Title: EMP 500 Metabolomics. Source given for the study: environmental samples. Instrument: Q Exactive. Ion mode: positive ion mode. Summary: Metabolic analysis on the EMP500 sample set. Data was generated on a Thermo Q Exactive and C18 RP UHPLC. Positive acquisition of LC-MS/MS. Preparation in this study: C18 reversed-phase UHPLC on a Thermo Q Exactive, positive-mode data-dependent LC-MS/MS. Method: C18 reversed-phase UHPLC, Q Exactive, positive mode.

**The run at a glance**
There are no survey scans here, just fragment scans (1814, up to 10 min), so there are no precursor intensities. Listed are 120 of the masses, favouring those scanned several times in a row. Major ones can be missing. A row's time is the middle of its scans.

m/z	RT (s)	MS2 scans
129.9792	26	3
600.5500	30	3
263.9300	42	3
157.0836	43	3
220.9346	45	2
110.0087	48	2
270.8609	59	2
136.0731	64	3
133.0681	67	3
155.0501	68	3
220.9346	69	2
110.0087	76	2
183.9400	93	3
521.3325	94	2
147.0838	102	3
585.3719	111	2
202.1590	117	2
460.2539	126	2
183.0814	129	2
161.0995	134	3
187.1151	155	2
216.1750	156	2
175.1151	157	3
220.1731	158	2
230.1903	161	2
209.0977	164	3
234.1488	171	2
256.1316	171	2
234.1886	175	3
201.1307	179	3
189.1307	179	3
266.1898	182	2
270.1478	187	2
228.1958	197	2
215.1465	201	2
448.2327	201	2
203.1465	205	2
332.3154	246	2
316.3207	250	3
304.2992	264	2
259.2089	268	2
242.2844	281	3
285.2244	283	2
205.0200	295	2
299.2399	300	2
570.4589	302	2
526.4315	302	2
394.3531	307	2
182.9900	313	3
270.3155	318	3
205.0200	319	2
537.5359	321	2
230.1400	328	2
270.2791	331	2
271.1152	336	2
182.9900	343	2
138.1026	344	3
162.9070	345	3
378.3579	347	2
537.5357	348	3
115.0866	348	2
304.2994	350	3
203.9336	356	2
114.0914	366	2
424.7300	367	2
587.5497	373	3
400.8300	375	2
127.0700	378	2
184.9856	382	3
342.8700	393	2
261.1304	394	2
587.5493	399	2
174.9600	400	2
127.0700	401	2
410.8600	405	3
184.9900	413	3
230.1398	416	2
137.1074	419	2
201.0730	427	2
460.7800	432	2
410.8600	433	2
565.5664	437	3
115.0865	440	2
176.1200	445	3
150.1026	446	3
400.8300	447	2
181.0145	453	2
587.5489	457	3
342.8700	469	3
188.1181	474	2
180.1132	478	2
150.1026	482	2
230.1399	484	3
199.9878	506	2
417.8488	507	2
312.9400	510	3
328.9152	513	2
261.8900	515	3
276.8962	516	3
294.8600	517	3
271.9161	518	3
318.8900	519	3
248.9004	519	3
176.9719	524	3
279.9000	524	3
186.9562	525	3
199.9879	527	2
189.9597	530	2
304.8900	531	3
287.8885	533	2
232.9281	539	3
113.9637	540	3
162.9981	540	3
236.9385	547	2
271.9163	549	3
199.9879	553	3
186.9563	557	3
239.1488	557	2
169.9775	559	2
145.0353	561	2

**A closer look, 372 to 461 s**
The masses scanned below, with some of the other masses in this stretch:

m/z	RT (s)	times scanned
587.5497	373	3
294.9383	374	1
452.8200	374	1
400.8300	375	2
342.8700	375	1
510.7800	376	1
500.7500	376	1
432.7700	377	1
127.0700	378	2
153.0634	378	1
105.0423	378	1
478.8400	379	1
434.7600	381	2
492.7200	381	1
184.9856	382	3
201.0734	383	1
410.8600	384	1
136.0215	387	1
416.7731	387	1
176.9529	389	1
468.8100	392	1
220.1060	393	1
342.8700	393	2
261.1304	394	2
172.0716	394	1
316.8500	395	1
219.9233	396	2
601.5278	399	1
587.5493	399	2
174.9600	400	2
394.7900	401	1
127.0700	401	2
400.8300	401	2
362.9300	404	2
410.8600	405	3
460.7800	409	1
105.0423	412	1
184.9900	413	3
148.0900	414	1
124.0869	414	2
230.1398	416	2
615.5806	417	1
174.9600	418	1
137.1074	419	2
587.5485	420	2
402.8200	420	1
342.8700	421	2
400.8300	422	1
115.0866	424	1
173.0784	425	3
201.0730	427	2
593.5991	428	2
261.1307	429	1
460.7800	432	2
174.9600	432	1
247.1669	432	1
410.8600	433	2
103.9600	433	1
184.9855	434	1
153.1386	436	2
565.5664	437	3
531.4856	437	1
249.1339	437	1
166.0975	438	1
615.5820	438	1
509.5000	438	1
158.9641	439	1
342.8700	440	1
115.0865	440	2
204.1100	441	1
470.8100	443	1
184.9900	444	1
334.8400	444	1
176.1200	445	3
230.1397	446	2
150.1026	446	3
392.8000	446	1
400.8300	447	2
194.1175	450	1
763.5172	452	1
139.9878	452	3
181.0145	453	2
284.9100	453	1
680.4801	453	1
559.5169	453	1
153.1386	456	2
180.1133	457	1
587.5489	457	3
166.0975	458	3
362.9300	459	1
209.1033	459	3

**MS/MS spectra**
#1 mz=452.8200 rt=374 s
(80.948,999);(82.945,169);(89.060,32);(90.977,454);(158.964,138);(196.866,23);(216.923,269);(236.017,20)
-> Reads as inorganic or metal-containing ion. Confidence 0.80.

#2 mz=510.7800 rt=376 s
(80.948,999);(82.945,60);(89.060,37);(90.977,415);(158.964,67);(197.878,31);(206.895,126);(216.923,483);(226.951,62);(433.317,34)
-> Reads as inorganic or metal-containing ion. Confidence 0.80.

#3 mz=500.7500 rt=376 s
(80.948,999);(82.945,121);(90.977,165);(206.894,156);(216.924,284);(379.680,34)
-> Reads as inorganic or metal-containing ion. Confidence 0.65.

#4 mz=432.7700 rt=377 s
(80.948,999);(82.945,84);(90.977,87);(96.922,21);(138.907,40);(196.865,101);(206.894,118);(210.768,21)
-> Reads as inorganic or metal-containing ion. Confidence 0.65.

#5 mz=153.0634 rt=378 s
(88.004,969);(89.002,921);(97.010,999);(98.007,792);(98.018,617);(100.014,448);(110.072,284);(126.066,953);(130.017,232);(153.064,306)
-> No annotation.

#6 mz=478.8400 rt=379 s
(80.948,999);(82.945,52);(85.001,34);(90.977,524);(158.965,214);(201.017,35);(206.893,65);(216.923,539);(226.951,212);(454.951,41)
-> Reads as inorganic or metal-containing ion. Confidence 0.80.

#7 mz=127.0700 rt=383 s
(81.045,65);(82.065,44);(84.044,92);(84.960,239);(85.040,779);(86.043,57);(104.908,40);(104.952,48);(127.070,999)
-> Unassigned.

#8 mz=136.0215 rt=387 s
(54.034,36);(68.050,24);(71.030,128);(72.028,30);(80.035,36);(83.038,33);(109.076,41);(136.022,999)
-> Unassigned.

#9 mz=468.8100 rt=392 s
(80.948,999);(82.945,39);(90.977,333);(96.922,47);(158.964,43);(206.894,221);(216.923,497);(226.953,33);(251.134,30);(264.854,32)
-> Reads as inorganic or metal-containing ion. Confidence 0.80.

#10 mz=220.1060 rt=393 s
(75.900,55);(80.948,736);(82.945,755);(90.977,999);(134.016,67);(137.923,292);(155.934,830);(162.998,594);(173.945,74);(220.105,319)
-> Ion formula probably C9H15N3NaO2+. This ion alone may not settle the call. Much of the strong signal is not assigned to this ion.

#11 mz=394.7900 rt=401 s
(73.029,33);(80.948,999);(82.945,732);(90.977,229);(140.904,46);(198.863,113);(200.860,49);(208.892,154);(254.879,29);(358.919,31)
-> Reads as inorganic or metal-containing ion. Confidence 0.80.

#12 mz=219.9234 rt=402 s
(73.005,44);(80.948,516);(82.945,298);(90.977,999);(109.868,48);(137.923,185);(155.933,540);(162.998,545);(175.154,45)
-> Reads as inorganic or metal-containing ion. Confidence 0.80.

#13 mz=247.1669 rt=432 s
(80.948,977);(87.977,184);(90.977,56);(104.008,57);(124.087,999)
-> Ion formula probably C12H19N6+. A better scan would help confirm this. Much of the strong signal is not assigned to this ion.

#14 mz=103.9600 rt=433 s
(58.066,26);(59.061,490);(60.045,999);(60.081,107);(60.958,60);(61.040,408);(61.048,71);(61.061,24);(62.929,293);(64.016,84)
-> No confident match or formula.

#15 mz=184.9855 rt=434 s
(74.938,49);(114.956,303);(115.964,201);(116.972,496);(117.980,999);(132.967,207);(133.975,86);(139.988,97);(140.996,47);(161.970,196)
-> Reads as inorganic or metal-containing ion. Confidence 0.80.

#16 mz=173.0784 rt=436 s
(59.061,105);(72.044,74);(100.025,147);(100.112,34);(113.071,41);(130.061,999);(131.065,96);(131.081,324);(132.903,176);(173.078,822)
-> Small ions: 131.081 C5H11N2O2+.

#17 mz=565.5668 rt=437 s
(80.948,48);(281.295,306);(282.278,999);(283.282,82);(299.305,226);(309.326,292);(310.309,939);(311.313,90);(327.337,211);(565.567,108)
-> [M+H]+ of C36H72N2O2; probably N-[2-(hexadecanoylamino)ethyl]octadecanamide, CCCCCCCCCCCCCCCCCC(=O)NCCNC(=O)CCCCCCCCCCCCCCC or a near isomer. Confidence 0.73. Likely class: Fatty Acyls.
Peak assignments:
m/z 565.567 precursor
m/z 327.337 C20H43N2O+
m/z 310.309 C20H40NO+
m/z 309.326 C20H41N2+
m/z 299.305 C18H39N2O+
m/z 282.278 C18H36NO+
m/z 281.295 C18H37N2+

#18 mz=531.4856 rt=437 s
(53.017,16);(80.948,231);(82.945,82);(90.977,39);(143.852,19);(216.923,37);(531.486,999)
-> The ion is C32H64N2NaO2+. This ion alone may not settle the call.

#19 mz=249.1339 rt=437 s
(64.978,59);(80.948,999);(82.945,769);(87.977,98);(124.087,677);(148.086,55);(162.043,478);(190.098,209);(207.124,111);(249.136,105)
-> Ion formula probably C12H17N4O2+. This ion alone may not settle the call. Much of the strong signal is not assigned to this ion.

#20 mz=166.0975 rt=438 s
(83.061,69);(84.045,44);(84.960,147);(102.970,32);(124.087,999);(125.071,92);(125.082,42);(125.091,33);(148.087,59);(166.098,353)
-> Ion C8H12N3O+, likely [M+H]+ of C8H11N3O; structure open. Confidence 0.87.
Possible structures for C8H11N3O [M+H]+ (probability):
N-(2,5-dimethylpyrimidin-4-yl)acetamide, CC(=O)Nc1nc(C)ncc1C (in silico) 9%
CC(=O)Nc1cnc(C)nc1C (in silico) 4%
CC(=O)Nc1nc(C)cnc1C (in silico) 4%
not listed 83%
Peak assignments:
m/z 166.098 precursor
m/z 148.087 C8H10N3+ loss of H2O
m/z 125.071 C6H9N2O+ loss of C2H3N
m/z 124.087 C6H10N3+ loss of C2H2O
m/z 84.045 C4H6NO+ loss of C4H6N2
m/z 83.061 C4H7N2+ loss of C4H5NO

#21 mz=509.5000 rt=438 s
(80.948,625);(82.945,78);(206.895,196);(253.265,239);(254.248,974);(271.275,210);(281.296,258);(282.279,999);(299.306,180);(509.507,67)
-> [M+H]+ of C32H64N2O2; probably N-[2-(tetradecanoylamino)ethyl]hexadecanamide, CCCCCCCCCCCCCCCC(=O)NCCNC(=O)CCCCCCCCCCCCC or a near isomer. Confidence 0.70.
Peak assignments:
m/z 509.507 precursor
m/z 299.306 C18H39N2O+
m/z 282.279 C18H36NO+
m/z 281.296 C18H37N2+
m/z 271.275 C16H35N2O+
m/z 254.248 C16H32NO+
m/z 253.265 C16H33N2+

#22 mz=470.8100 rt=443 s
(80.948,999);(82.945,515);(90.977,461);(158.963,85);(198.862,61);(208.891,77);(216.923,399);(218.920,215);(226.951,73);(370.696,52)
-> Reads as inorganic or metal-containing ion. Confidence 0.80.

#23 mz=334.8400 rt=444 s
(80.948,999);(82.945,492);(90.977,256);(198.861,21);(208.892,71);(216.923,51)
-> Reads as inorganic or metal-containing ion. Confidence 0.80.

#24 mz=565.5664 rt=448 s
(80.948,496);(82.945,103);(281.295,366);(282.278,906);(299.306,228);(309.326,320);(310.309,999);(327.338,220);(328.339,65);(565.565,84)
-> The ion is C36H73N2O2+. A better scan would help confirm this. Confidence 0.98.
Peak assignments:
m/z 565.565 precursor
m/z 327.338 C20H43N2O+
m/z 309.326 C20H41N2+
m/z 299.306 C18H39N2O+
m/z 282.278 C18H36NO+
m/z 281.295 C18H37N2+

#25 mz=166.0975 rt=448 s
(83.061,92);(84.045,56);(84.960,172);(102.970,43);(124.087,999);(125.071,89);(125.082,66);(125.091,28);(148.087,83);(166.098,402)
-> Ion C8H12N3O+, likely [M+H]+ of C8H11N3O; structure open. Confidence 0.86.
Possible structures for C8H11N3O [M+H]+ (probability):
N-(2,4-diaminophenyl)acetamide, CC(=O)Nc1ccc(N)cc1N 8%
CC(=O)Nc1cnc(C)nc1C (in silico) 5%
N-(2,5-dimethylpyrimidin-4-yl)acetamide, CC(=O)Nc1nc(C)ncc1C (in silico) 3%
not listed 84%
Peak assignments:
m/z 166.098 precursor
m/z 148.087 C8H10N3+ loss of H2O
m/z 125.071 C6H9N2O+ loss of C2H3N
m/z 124.087 C6H10N3+ loss of C2H2O
m/z 84.045 C4H6NO+ loss of C4H6N2
m/z 83.061 C4H7N2+ loss of C4H5NO

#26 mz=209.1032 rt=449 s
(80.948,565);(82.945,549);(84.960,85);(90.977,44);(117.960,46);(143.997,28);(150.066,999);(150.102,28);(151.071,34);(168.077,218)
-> Ion formula probably C9H13N4O2+. Confidence 0.63.
Peak assignments:
m/z 168.077 C7H10N3O2+ loss of C2H3N
m/z 150.066 C7H8N3O+ loss of C2H5NO

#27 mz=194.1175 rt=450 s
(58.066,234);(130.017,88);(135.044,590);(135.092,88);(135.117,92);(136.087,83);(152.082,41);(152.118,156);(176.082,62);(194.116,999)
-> Tentative formulas, best first: C11H16NO2+, score 0.35. Losses from the precursor: C3H9N to 135.044. Small ions: 152.118 C8H14N3+, 135.117 C10H15+, 135.092 C8H11N2+, 58.066 C3H8N+.

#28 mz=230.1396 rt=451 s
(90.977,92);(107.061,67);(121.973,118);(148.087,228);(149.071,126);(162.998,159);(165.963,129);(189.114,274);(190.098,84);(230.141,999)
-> Ion formula probably C12H16N5+.

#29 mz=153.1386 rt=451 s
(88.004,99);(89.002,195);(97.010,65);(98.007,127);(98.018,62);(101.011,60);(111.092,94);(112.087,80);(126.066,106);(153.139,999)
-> Ion formula probably C9H17N2+. A better scan would help confirm this.

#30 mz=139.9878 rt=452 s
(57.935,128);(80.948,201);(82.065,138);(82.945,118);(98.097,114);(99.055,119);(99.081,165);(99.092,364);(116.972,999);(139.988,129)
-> No confident match or formula.

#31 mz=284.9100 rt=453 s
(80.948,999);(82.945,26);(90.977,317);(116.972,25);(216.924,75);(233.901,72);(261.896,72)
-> Reads as inorganic or metal-containing ion. Confidence 0.80.

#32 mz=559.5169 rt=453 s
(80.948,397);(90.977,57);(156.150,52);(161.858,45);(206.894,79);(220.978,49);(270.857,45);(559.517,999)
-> Reads as inorganic or metal-containing ion. Confidence 0.80.

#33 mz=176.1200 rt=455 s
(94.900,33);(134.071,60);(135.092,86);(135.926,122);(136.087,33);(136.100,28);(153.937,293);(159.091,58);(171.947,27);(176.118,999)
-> Small ions: 136.087 C7H10N3+, 135.092 C8H11N2+.

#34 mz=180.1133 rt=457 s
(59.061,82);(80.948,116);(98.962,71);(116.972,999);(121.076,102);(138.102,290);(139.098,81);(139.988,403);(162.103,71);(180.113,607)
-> Ion C9H14N3O+, likely [M+H]+ of C9H13N3O; structure open. Much of the strong signal is not assigned to this ion.

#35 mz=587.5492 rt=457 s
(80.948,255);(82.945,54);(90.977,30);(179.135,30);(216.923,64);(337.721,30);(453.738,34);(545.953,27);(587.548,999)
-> Reads as inorganic or metal-containing ion. Confidence 0.80.

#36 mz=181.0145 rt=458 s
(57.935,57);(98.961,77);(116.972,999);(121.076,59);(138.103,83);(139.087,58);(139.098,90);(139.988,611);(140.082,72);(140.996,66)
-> Probably not a sample metabolite as such: nickel adduct ion, NiC6H9N3+. Confidence 0.54.

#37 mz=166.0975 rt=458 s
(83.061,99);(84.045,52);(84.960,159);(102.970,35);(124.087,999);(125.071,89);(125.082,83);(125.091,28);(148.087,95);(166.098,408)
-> Ion C8H12N3O+, likely [M+H]+ of C8H11N3O; structure open. Confidence 0.86.
Possible structures for C8H11N3O [M+H]+ (probability):
N-(2,4-diaminophenyl)acetamide, CC(=O)Nc1ccc(N)cc1N 8%
CC(=O)Nc1cnc(C)nc1C (in silico) 5%
N-(2,5-dimethylpyrimidin-4-yl)acetamide, CC(=O)Nc1nc(C)ncc1C (in silico) 3%
not listed 84%
Peak assignments:
m/z 166.098 precursor
m/z 148.087 C8H10N3+ loss of H2O
m/z 125.071 C6H9N2O+ loss of C2H3N
m/z 124.087 C6H10N3+ loss of C2H2O
m/z 84.045 C4H6NO+ loss of C4H6N2
m/z 83.061 C4H7N2+ loss of C4H5NO

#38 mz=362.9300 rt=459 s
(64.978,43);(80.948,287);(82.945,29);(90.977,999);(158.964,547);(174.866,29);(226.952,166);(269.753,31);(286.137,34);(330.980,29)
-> Reads as salt cluster ion. Confidence 0.80.

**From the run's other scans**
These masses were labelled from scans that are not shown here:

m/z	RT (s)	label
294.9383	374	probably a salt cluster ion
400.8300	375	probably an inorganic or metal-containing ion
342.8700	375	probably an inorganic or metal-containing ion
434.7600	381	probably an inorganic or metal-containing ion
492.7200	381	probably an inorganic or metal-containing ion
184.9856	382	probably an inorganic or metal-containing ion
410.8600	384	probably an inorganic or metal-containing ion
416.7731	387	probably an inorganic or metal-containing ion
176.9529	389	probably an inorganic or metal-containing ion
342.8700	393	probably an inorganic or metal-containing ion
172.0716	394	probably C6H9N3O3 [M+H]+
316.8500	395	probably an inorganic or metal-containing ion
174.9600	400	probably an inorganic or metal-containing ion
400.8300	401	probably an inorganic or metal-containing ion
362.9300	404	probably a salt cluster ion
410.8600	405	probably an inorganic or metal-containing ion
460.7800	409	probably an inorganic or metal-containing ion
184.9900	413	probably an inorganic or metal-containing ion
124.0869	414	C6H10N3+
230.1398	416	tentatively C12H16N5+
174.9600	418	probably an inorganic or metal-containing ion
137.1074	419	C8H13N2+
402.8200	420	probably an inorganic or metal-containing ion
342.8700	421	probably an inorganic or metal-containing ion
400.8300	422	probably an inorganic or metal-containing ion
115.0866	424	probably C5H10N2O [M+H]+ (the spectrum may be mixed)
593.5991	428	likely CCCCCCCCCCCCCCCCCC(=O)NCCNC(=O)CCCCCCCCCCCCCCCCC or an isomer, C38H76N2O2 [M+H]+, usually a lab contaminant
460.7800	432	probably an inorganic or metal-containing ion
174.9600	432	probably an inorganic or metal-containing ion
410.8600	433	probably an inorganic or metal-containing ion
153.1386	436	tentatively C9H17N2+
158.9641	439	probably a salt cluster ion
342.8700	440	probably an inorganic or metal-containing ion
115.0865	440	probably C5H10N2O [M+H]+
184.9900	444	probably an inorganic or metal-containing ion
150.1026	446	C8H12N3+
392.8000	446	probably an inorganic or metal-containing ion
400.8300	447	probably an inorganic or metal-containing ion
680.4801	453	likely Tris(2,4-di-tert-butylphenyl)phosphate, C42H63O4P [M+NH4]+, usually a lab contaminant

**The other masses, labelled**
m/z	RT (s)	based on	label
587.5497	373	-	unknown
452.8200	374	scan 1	probably an inorganic or metal-containing ion
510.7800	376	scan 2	probably an inorganic or metal-containing ion
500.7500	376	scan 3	probably an inorganic or metal-containing ion
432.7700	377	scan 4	probably an inorganic or metal-containing ion
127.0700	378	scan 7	unknown
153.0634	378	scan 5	unknown
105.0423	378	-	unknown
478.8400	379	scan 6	probably an inorganic or metal-containing ion
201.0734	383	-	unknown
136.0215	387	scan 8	unknown
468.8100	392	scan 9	probably an inorganic or metal-containing ion
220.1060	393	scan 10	tentatively C9H15N3NaO2+ (the spectrum may be mixed)
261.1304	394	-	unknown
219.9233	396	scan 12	probably an inorganic or metal-containing ion
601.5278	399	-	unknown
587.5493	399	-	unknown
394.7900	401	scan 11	probably an inorganic or metal-containing ion
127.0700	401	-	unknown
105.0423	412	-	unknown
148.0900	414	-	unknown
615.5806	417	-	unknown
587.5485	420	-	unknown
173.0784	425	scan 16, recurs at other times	unknown (perhaps background, or a peak's tail)
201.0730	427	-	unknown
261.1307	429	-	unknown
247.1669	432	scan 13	tentatively C12H19N6+ (the spectrum may be mixed)
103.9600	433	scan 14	unknown
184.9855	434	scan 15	probably an inorganic or metal-containing ion
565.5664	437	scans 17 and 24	likely N-[2-(hexadecanoylamino)ethyl]octadecanamide or an isomer, C36H72N2O2 [M+H]+, usually a lab contaminant
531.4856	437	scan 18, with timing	probably [M+Na]+ of the molecule that gives 509.5000 (C32H64N2O2), usually a lab contaminant
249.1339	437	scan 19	tentatively C12H17N4O2+ (the spectrum may be mixed)
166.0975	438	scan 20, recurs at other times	probably C8H11N3O [M+H]+ (perhaps background, or a peak's tail)
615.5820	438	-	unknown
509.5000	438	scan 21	likely N-[2-(tetradecanoylamino)ethyl]hexadecanamide or an isomer, C32H64N2O2 [M+H]+, usually a lab contaminant
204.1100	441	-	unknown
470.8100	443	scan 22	probably an inorganic or metal-containing ion
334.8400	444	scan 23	probably an inorganic or metal-containing ion
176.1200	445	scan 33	unknown
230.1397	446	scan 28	tentatively C12H16N5+
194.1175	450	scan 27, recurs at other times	unknown (perhaps background, or a peak's tail)
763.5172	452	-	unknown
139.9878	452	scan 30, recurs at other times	unknown (perhaps background, or a peak's tail)
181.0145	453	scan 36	probably a nickel adduct ion
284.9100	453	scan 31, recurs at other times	probably an inorganic or metal-containing ion (perhaps background, or a peak's tail)
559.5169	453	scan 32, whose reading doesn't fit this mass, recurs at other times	unknown (perhaps background, or a peak's tail)
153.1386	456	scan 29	tentatively C9H17N2+
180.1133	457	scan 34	probably C9H13N3O [M+H]+ (the spectrum may be mixed)
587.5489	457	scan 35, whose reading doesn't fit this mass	unknown
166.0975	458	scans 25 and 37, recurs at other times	probably C8H11N3O [M+H]+ (perhaps background, or a peak's tail)
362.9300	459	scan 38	probably a salt cluster ion
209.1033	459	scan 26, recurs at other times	tentatively C9H13N4O2+ (perhaps background, or a peak's tail)

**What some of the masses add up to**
- At 438 s, 2 masses probably come from one molecule, likely N-[2-(tetradecanoylamino)ethyl]hexadecanamide or an isomer (C32H64N2O2), usually a lab contaminant: 509.5000 [M+H]+ and 531.4856 [M+Na]+.